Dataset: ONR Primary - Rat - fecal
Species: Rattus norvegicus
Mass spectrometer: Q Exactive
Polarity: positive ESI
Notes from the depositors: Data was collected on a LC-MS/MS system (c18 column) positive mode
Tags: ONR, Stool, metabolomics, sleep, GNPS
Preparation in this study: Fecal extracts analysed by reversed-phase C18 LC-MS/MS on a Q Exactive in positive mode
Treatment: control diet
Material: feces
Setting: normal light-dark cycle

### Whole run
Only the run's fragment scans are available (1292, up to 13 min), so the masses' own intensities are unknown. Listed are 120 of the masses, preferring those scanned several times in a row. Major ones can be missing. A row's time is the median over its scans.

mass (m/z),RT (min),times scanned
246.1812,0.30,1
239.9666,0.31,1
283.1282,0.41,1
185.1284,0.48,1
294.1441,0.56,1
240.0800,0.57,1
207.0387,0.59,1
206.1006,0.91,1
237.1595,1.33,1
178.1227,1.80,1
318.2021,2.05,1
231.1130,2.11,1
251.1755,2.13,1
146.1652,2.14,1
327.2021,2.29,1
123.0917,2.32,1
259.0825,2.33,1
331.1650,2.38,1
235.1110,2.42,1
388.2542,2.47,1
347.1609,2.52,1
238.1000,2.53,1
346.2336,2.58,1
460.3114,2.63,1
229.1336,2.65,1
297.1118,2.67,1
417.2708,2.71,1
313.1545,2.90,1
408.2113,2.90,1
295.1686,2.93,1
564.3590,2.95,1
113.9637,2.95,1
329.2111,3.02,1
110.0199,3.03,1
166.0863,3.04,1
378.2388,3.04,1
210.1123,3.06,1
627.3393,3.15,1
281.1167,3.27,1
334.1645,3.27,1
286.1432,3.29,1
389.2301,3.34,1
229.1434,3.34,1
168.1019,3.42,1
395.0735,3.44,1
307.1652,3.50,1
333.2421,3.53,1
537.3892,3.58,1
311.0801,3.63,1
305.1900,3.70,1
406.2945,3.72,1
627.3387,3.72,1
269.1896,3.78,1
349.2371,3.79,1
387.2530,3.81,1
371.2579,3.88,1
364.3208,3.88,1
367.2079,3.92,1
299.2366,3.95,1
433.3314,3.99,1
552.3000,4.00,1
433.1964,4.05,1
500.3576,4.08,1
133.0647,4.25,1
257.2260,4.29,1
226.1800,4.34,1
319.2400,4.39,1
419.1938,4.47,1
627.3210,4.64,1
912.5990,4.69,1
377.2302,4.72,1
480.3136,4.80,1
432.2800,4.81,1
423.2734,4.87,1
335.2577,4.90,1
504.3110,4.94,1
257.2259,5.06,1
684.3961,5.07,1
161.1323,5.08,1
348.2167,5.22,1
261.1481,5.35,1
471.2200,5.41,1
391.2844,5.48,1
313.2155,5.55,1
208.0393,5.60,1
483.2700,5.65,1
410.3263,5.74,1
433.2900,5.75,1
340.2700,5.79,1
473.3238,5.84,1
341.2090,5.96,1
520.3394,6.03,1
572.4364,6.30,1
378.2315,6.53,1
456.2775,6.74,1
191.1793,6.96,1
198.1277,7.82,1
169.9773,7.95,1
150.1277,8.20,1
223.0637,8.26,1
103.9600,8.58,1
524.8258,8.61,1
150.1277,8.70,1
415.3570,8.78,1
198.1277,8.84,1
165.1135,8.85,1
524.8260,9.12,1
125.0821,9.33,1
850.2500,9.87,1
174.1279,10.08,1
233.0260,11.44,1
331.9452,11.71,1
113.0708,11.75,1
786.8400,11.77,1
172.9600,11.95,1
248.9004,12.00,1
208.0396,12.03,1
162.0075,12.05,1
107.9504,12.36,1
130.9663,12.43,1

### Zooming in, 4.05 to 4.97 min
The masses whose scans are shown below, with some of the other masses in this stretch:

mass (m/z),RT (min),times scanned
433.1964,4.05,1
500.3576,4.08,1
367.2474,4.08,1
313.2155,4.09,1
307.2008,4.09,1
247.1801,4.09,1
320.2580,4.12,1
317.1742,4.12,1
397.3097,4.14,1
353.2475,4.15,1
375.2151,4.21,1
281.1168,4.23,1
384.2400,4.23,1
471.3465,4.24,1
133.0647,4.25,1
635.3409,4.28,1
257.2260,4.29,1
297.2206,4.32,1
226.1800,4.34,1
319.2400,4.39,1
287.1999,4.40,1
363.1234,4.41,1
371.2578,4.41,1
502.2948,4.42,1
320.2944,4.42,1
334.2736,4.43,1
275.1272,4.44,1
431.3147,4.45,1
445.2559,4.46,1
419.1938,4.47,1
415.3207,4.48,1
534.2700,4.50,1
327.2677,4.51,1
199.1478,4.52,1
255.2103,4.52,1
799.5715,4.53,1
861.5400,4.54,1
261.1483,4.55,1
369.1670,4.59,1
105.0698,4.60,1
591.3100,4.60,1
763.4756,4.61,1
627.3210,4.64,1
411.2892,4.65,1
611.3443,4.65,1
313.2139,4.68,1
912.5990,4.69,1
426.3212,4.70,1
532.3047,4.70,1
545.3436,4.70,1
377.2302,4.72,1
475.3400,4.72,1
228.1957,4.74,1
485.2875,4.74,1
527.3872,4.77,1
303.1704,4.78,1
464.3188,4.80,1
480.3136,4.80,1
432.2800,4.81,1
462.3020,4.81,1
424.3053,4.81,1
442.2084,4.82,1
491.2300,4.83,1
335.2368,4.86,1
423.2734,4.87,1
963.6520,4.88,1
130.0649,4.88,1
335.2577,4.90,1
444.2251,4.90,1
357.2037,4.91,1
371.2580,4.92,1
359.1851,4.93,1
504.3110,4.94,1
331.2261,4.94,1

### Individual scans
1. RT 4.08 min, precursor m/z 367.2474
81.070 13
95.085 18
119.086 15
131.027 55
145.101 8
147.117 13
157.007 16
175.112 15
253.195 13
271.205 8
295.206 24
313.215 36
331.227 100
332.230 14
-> Ion C21H35O5+, likely [M+H]+ of C21H34O5; structure open. Likely class: Steroids and steroid derivatives.
Peak formulas, by exact mass:
- m/z 81.070 C6H9+
- m/z 95.085 C7H11+
- m/z 119.086 C9H11+
- m/z 145.101 C11H13+
- m/z 147.117 C11H15+
- m/z 175.112 C12H15O+ (loss of C9H20O4)
- m/z 253.195 C19H25+
- m/z 271.205 C19H27O+
- m/z 295.206 C21H27O+
- m/z 331.227 C21H31O3+ (loss of 2 H2O)
Candidates for C21H34O5 [M+H]+, with the chance of each:
- 0.24 Cortolone, CC12CCC(O)CC1CCC1C2C(=O)CC2(C)C1CCC2(O)C(O)CO
- 0.03 CC12CC(=O)C3C(CCC4C(O)C(O)CCC43C)C1CCC2C(O)CO (in silico)
- 0.73 none of these

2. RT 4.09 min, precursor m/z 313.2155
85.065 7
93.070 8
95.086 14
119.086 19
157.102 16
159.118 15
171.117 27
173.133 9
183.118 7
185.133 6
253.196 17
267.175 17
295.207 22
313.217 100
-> Ion formula C21H29O2+; adduct and structure open.
Peak formulas, by exact mass:
- m/z 85.065 C5H9O+
- m/z 93.070 C7H9+
- m/z 95.086 C7H11+
- m/z 119.086 C9H11+ (loss of C12H18O2)
- m/z 157.102 C12H13+ (loss of C9H16O2)
- m/z 159.118 C12H15+ (loss of C9H14O2)
- m/z 171.117 C13H15+ (loss of C8H14O2)
- m/z 173.133 C13H17+ (loss of C8H12O2)
- m/z 183.118 C14H15+ (loss of C7H14O2)
- m/z 185.133 C14H17+ (loss of C7H12O2)
- m/z 253.196 C19H25+ (loss of C2H4O2)
- m/z 267.175 C19H23O+ (loss of C2H6O)
- m/z 295.207 C21H27O+ (loss of H2O)
- m/z 313.217 precursor

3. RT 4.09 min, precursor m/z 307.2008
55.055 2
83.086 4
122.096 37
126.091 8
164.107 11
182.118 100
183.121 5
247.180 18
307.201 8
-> Tentative composition C17H27N2O3+.
Peak formulas, by exact mass:
- m/z 83.086 C6H11+
- m/z 122.096 C8H12N+ (loss of C9H15NO3)
- m/z 126.091 C7H12NO+ (loss of C10H15NO2)
- m/z 164.107 C10H14NO+ (loss of C7H13NO2)
- m/z 182.118 C10H16NO2+ (loss of C7H11NO)
- m/z 247.180 C15H23N2O+ (loss of C2H4O2)
- m/z 307.201 precursor

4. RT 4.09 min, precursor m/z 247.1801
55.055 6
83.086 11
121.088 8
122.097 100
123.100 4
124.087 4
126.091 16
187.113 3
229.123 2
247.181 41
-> Ion formula C15H23N2O+; adduct and structure open.
Peak formulas, by exact mass:
- m/z 55.055 C4H7+ (loss of C11H16N2O)
- m/z 83.086 C6H11+ (loss of C9H12N2O)
- m/z 122.097 C8H12N+ (loss of C7H11NO)
- m/z 126.091 C7H12NO+ (loss of C8H11N)
- m/z 247.181 precursor

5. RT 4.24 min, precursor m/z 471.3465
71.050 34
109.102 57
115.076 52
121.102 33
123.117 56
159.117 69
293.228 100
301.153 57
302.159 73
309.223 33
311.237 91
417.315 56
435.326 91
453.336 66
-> Ion formula C30H47O4+; adduct and structure open.
Peak formulas, by exact mass:
- m/z 71.050 C4H7O+
- m/z 109.102 C8H13+
- m/z 115.076 C6H11O2+
- m/z 121.102 C9H13+
- m/z 123.117 C9H15+
- m/z 159.117 C12H15+
- m/z 293.228 C22H29+ (loss of C8H18O4)
- m/z 309.223 C22H29O+ (loss of C8H18O3)
- m/z 311.237 C22H31O+ (loss of C8H16O3)
- m/z 417.315 C30H41O+ (loss of 3 H2O)
- m/z 435.326 C30H43O2+ (loss of 2 H2O)
- m/z 453.336 C30H45O3+ (loss of H2O)

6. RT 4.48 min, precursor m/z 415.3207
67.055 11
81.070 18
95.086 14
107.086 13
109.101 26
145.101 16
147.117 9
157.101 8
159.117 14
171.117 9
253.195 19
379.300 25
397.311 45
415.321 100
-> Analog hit: 5beta-Bufol | CC(CCCC(C)(O)CO)C1CCC2C3C(O)CC4CC(O)CCC4(C)C3CC(O)C12C | [M+H-2H2O]+ | delta -2.0157 | -H2. 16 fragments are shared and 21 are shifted. Ion formula C27H43O3+. Treat the relationship as a lead only.
Peak formulas, by exact mass:
- m/z 95.086 C7H11+
- m/z 107.086 C8H11+
- m/z 109.101 C8H13+
- m/z 145.101 C11H13+
- m/z 147.117 C11H15+
- m/z 157.101 C12H13+
- m/z 159.117 C12H15+
- m/z 171.117 C13H15+
- m/z 253.195 C19H25+ (loss of C8H18O3)
- m/z 379.300 C27H39O+ (loss of 2 H2O)
- m/z 397.311 C27H41O2+ (loss of H2O)
- m/z 415.321 precursor

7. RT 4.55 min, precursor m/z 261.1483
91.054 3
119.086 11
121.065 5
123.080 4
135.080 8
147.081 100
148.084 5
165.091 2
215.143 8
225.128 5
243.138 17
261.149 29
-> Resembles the [M+H]+ spectrum of 5-Methylmellein (Cc1ccc(O)c2c1CC(C)OC2=O, m/z 193.0859); the precursor differs by +C5H8. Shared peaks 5, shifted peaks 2. That gives C16H20O3 ([M+H]+). Treat the relationship as a lead only.
Peak formulas, by exact mass:
- m/z 91.054 C7H7+ (loss of C9H14O3)
- m/z 119.086 C9H11+ (loss of C7H10O3)
- m/z 123.080 C8H11O+ (loss of C8H10O2)
- m/z 147.081 C10H11O+ (loss of C6H10O2)
- m/z 165.091 C10H13O2+ (loss of C6H8O)
- m/z 215.143 C15H19O+ (loss of CH2O2)
- m/z 243.138 C16H19O2+ (loss of H2O)
- m/z 261.149 precursor

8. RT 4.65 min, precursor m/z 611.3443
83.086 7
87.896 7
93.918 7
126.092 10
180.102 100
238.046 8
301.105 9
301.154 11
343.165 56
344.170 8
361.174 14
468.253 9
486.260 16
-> Ion C33H47N4O7+, likely [M+H]+ of C33H46N4O7; structure open. Likely class: Tetrapyrroles and derivatives.
Peak formulas, by exact mass:
- m/z 83.086 C6H11+
- m/z 126.092 C7H12NO+
- m/z 180.102 C10H14NO2+
- m/z 238.046 C9H8N3O5+
- m/z 301.154 C17H21N2O3+
- m/z 343.165 C19H23N2O4+
- m/z 361.174 C14H25N4O7+
- m/z 468.253 C31H34NO3+
- m/z 486.260 C26H36N3O6+ (loss of C7H11NO)

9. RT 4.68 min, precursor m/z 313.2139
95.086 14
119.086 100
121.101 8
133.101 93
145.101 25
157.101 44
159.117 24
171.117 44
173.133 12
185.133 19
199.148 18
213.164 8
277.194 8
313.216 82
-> Tentative composition C21H29O2+.
Peak formulas, by exact mass:
- m/z 95.086 C7H11+
- m/z 119.086 C9H11+ (loss of C12H18O2)
- m/z 121.101 C9H13+ (loss of C12H16O2)
- m/z 133.101 C10H13+ (loss of C11H16O2)
- m/z 145.101 C11H13+ (loss of C10H16O2)
- m/z 157.101 C12H13+ (loss of C9H16O2)
- m/z 159.117 C12H15+ (loss of C9H14O2)
- m/z 171.117 C13H15+ (loss of C8H14O2)
- m/z 173.133 C13H17+ (loss of C8H12O2)
- m/z 185.133 C14H17+ (loss of C7H12O2)
- m/z 199.148 C15H19+ (loss of C6H10O2)
- m/z 213.164 C16H21+ (loss of C5H8O2)
- m/z 277.194 C21H25+ (loss of 2 H2O)
- m/z 313.216 precursor

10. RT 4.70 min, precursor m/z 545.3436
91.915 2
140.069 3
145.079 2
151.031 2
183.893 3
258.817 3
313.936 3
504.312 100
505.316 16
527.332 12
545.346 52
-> Tentative composition C30H50NaO7+. A better scan would help confirm this. Much of the strong signal is not assigned to this ion.

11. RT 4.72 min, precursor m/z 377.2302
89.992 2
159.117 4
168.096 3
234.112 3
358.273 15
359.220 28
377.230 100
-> Tentative composition C20H34NaO5+.
Peak formulas, by exact mass:
- m/z 159.117 C12H15+
- m/z 359.220 C20H32NaO4+ (loss of H2O)
- m/z 377.230 precursor

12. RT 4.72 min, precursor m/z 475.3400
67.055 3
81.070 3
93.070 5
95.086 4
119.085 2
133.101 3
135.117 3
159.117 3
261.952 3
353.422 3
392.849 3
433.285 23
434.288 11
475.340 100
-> Tentative composition C29H47O5+. A better scan would help confirm this.

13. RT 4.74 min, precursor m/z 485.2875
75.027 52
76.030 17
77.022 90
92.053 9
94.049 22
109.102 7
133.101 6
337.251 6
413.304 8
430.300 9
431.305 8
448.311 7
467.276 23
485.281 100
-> Precursor loses H2O to 467.276. By mass alone: 133.101 C10H13+, 109.102 C8H13+. No formula scored well. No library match.

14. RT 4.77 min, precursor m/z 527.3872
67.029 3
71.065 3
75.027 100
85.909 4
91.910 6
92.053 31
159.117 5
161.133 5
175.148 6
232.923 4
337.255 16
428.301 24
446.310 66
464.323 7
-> Tentative composition C29H55N2O4S+. Likely class: Steroids and steroid derivatives. A better scan would help confirm this.
Peak formulas, by exact mass:
- m/z 75.027 C3H7S+
- m/z 92.053 C3H10NS+
- m/z 159.117 C12H15+
- m/z 161.133 C12H17+
- m/z 175.148 C13H19+
- m/z 337.255 C21H37OS+ (loss of C8H18N2O3)
- m/z 446.310 C27H44NO2S+

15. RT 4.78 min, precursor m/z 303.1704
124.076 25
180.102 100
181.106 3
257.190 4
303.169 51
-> Tentative composition C17H23N2O3+.
Peak formulas, by exact mass:
- m/z 124.076 C7H10NO+ (loss of C10H13NO2)
- m/z 180.102 C10H14NO2+ (loss of C7H9NO)
- m/z 303.169 precursor

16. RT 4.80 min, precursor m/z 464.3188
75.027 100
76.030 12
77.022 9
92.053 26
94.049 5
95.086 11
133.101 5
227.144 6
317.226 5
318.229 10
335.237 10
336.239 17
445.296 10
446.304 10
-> Tentatively CSCCNC(=O)CCC(C)C1CCC2C3C(O)CC4CC(O)CCC4(C)C3CC(O)C12C (C27H47NO4S, [M+H-H2O]+). Likely class: Steroids and steroid derivatives. A better scan would help confirm this.
Peak formulas, by exact mass:
- m/z 75.027 C3H7S+
- m/z 92.053 C3H10NS+
- m/z 95.086 C7H11+
- m/z 133.101 C10H13+
- m/z 317.226 C24H29+
- m/z 335.237 C24H31O+
Candidates for C27H47NO4S [M+H-H2O]+, with the chance of each:
- 0.54 CSCCNC(=O)CCC(C)C1CCC2C3C(O)CC4CC(O)CCC4(C)C3CC(O)C12C
- 0.08 CSCCNC(=O)CCC(C)C1CCC2C3C(O)C(O)C4CC(O)CCC4(C)C3CCC12C
- 0.38 none of these

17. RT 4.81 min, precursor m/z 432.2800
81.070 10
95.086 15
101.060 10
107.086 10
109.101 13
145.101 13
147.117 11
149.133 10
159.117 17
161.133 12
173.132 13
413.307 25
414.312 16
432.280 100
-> Tentative composition C24H40NaO5+. The selected precursor is its M+1 isotope peak.

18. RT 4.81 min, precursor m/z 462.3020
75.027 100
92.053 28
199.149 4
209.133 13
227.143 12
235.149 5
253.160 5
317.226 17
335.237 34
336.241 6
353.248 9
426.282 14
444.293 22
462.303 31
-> Tentatively CSCCNC(=O)CCC(C)C1CCC2C3C(=O)CC4CC(O)CCC4(C)C3CC(O)C12C (C27H45NO4S, [M+H-H2O]+).
Peak formulas, by exact mass:
- m/z 75.027 C3H7S+
- m/z 92.053 C3H10NS+
- m/z 199.149 C15H19+
- m/z 209.133 C16H17+
- m/z 227.143 C16H19O+
- m/z 235.149 C18H19+
- m/z 253.160 C18H21O+
- m/z 317.226 C24H29+
- m/z 335.237 C24H31O+
- m/z 353.248 C24H33O2+
- m/z 426.282 C27H40NOS+ (loss of 2 H2O)
- m/z 444.293 C27H42NO2S+ (loss of H2O)
- m/z 462.303 precursor
Candidates for C27H45NO4S [M+H-H2O]+, with the chance of each:
- 0.57 CSCCNC(=O)CCC(C)C1CCC2C3C(=O)CC4CC(O)CCC4(C)C3CC(O)C12C
- 0.43 none of these

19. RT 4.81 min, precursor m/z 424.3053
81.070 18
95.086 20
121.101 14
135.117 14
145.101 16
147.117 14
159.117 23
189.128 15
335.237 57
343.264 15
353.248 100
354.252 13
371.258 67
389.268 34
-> [M+NH4]+ of C24H38O5; probably CC(CCC(=O)O)C1CCC2C3C(=O)C(O)C4CC(O)CCC4(C)C3CCC12C or a near isomer. Likely class: Steroids and steroid derivatives.
Peak formulas, by exact mass:
- m/z 81.070 C6H9+
- m/z 95.086 C7H11+
- m/z 121.101 C9H13+
- m/z 135.117 C10H15+
- m/z 145.101 C11H13+
- m/z 147.117 C11H15+
- m/z 159.117 C12H15+
- m/z 189.128 C13H17O+
- m/z 335.237 C24H31O+
- m/z 343.264 C23H35O2+
- m/z 353.248 C24H33O2+
- m/z 371.258 C24H35O3+ (loss of 2 H2O + NH3)
- m/z 389.268 C24H37O4+ (loss of H2O + NH3)
Candidates for C24H38O5 [M+NH4]+, with the chance of each:
- 0.11 CC(CCC(=O)O)C1CCC2C3C(=O)C(O)C4CC(O)CCC4(C)C3CCC12C
- 0.89 none of these

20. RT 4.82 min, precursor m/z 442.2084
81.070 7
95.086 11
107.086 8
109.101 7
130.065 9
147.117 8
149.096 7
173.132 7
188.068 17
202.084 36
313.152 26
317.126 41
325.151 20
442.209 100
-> Tentative composition C25H29N3NaO3+.
Peak formulas, by exact mass:
- m/z 81.070 C6H9+
- m/z 95.086 C7H11+
- m/z 107.086 C8H11+
- m/z 109.101 C8H13+
- m/z 130.065 C9H8N+
- m/z 147.117 C11H15+
- m/z 149.096 C10H13O+
- m/z 173.132 C13H17+
- m/z 188.068 C9H11NNaO2+
- m/z 202.084 C10H13NNaO2+
- m/z 313.152 C16H22N2NaO3+ (loss of C9H7N)
- m/z 317.126 C18H18N2NaO2+ (loss of C7H11NO)
- m/z 325.151 C17H22N2NaO3+ (loss of C8H7N)
- m/z 442.209 precursor

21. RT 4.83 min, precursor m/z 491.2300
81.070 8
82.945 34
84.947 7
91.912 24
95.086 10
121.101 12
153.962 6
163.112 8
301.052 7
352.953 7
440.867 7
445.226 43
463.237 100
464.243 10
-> Precursor loses CO to 463.237, CH2O2 to 445.226. By mass alone: 121.101 C9H13+, 95.086 C7H11+, 81.070 C6H9+. No formula scored well. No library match.

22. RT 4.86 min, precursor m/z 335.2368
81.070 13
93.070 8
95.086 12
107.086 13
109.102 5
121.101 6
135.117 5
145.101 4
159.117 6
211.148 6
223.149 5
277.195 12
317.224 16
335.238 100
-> Ion formula C24H31O+; adduct and structure open. A better scan would help confirm this.
Peak formulas, by exact mass:
- m/z 81.070 C6H9+
- m/z 93.070 C7H9+
- m/z 95.086 C7H11+
- m/z 107.086 C8H11+
- m/z 109.102 C8H13+
- m/z 121.101 C9H13+
- m/z 135.117 C10H15+
- m/z 145.101 C11H13+ (loss of C13H18O)
- m/z 159.117 C12H15+ (loss of C12H16O)
- m/z 211.148 C16H19+ (loss of C8H12O)
- m/z 223.149 C17H19+ (loss of C7H12O)
- m/z 277.195 C21H25+ (loss of C3H6O)
- m/z 335.238 precursor

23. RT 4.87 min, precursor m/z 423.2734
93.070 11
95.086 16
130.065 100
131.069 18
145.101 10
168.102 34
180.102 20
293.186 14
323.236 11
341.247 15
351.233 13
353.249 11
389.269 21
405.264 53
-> Ion formula C24H39O6+; adduct and structure open. A better scan would help confirm this.

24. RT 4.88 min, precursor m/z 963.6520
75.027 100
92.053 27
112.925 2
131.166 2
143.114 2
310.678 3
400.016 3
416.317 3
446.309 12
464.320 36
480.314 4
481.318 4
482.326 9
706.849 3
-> Comes out with scan 16, and together they fit one molecule, C27H47NO4S, as [M+H-H2O]+ there and [2M+H]+ here. So this ion is probably C54H95N2O8S2+.
Peak formulas, by exact mass:
- m/z 75.027 C3H7S+
- m/z 92.053 C3H10NS+
- m/z 446.309 C27H44NO2S+
- m/z 464.320 C27H46NO3S+
- m/z 480.314 C27H46NO4S+
- m/z 482.326 C30H44NO4+

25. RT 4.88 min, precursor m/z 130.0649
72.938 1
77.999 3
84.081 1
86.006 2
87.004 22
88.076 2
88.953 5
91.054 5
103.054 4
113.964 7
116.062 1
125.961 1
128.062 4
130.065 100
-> Precursor loses HCN to 103.054. By mass alone: 103.054 C8H7+. No formula scored well. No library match.

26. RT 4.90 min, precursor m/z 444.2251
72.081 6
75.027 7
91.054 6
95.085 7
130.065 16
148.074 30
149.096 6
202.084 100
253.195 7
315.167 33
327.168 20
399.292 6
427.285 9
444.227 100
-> Tentative composition C25H31N3NaO3+.
Peak formulas, by exact mass:
- m/z 72.081 C4H10N+
- m/z 91.054 C7H7+
- m/z 95.085 C7H11+
- m/z 130.065 C9H8N+
- m/z 148.074 C7H11NNaO+
- m/z 149.096 C10H13O+
- m/z 202.084 C10H13NNaO2+
- m/z 253.195 C19H25+ (loss of C6H6N3NaO3)
- m/z 315.167 C16H24N2NaO3+ (loss of C9H7N)
- m/z 327.168 C17H24N2NaO3+ (loss of C8H7N)
- m/z 444.227 precursor

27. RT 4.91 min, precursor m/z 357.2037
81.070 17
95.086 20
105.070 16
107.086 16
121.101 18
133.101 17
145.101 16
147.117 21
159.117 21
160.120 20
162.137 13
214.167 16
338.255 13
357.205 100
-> Tentative composition C20H30NaO4+.
Peak formulas, by exact mass:
- m/z 81.070 C6H9+
- m/z 95.086 C7H11+
- m/z 105.070 C8H9+
- m/z 107.086 C8H11+
- m/z 121.101 C9H13+
- m/z 133.101 C10H13+
- m/z 145.101 C11H13+
- m/z 147.117 C11H15+
- m/z 159.117 C12H15+ (loss of C8H15NaO4)
- m/z 357.205 precursor

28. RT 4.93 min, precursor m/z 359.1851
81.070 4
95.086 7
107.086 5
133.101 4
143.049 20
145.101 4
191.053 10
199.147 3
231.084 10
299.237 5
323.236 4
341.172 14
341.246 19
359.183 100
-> By mass alone: 145.101 C11H13+, 133.101 C10H13+, 107.086 C8H11+, 95.086 C7H11+, 81.070 C6H9+. No formula scored well. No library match.

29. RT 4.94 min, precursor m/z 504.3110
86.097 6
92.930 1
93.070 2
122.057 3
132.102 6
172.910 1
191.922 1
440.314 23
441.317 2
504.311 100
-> Ion C27H47NNaO4S+, likely [M+Na]+ of C27H47NO4S; structure open. Likely class: Steroids and steroid derivatives. Another ion of the same compound would help confirm this.
Peak formulas, by exact mass:
- m/z 86.097 C5H12N+
- m/z 93.070 C7H9+
- m/z 122.057 C5H9NNaO+
- m/z 132.102 C6H14NO2+
- m/z 440.314 C26H43NNaO3+ (loss of CH4OS)
- m/z 504.311 precursor

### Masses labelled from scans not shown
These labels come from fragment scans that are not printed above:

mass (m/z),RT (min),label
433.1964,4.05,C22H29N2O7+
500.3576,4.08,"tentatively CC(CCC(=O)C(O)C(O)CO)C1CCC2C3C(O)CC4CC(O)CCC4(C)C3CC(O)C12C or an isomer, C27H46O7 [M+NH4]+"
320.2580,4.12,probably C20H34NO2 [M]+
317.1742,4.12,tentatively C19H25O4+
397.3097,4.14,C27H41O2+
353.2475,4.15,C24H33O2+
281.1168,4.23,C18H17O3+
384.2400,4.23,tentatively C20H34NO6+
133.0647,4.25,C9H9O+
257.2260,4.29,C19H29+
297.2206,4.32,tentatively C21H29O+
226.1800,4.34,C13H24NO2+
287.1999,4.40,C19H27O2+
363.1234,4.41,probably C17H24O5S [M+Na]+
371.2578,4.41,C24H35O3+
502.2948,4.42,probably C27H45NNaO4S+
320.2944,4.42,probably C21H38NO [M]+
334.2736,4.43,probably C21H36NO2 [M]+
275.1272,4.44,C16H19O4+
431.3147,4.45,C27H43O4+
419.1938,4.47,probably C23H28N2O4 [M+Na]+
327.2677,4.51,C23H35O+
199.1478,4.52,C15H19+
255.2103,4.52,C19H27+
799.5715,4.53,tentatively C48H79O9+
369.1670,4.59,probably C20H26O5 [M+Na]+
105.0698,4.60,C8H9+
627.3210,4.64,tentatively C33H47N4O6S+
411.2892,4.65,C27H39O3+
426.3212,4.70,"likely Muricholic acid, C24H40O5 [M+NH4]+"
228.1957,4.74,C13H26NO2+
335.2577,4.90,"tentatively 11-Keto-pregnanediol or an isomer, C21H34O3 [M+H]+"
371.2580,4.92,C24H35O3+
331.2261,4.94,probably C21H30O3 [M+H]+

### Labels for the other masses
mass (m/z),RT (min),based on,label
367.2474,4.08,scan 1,probably C21H34O5 [M+H]+
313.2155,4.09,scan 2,C21H29O2+
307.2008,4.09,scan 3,tentatively C17H27N2O3+
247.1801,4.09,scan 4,C15H23N2O+
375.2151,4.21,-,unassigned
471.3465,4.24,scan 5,C30H47O4+
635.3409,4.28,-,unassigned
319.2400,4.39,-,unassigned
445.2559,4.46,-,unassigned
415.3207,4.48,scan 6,C27H43O3+
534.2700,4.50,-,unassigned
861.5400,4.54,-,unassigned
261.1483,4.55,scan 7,probably C16H20O3 [M+H]+
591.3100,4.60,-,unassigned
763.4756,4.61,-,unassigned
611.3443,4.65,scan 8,probably C33H46N4O7 [M+H]+
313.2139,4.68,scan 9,tentatively C21H29O2+
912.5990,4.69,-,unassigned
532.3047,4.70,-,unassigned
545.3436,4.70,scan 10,tentatively C30H50NaO7+ (the spectrum may be mixed)
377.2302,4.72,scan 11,tentatively C20H34NaO5+
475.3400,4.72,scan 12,tentatively C29H47O5+
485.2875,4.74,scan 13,unassigned
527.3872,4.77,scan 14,tentatively C29H55N2O4S+
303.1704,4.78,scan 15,tentatively C17H23N2O3+
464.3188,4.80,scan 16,"tentatively CSCCNC(=O)CCC(C)C1CCC2C3C(O)CC4CC(O)CCC4(C)C3CC(O)C12C, C27H47NO4S [M+H-H2O]+"
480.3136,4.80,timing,probably [M+H]+ of the molecule that gives 462.3020 (C27H45NO4S)
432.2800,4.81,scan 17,perhaps an isotope peak of C24H40NaO5+
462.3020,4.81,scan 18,"tentatively CSCCNC(=O)CCC(C)C1CCC2C3C(=O)CC4CC(O)CCC4(C)C3CC(O)C12C, C27H45NO4S [M+H-H2O]+"
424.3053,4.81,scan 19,"likely CC(CCC(=O)O)C1CCC2C3C(=O)C(O)C4CC(O)CCC4(C)C3CCC12C or an isomer, C24H38O5 [M+NH4]+"
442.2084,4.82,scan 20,tentatively C25H29N3NaO3+
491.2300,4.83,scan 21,unassigned
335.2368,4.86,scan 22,probably C24H31O+
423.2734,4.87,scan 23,probably C24H39O6+
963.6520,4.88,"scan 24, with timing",probably [2M+H]+ of the molecule that gives 464.3188 (C27H47NO4S)
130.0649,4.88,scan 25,unassigned
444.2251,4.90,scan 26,tentatively C25H31N3NaO3+
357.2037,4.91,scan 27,tentatively C20H30NaO4+
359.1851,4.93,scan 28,unassigned
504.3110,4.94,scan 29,probably C27H47NO4S [M+Na]+

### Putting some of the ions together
- At 4.80 min, 2 masses probably come from one molecule, tentatively CSCCNC(=O)CCC(C)C1CCC2C3C(O)CC4CC(O)CCC4(C)C3CC(O)C12C (C27H47NO4S): 464.3188 [M+H-H2O]+ and 963.6520 [2M+H]+.
- At 4.81 min, 2 masses probably come from one molecule, tentatively CSCCNC(=O)CCC(C)C1CCC2C3C(=O)CC4CC(O)CCC4(C)C3CC(O)C12C (C27H45NO4S): 462.3020 [M+H-H2O]+ and 480.3136 [M+H]+.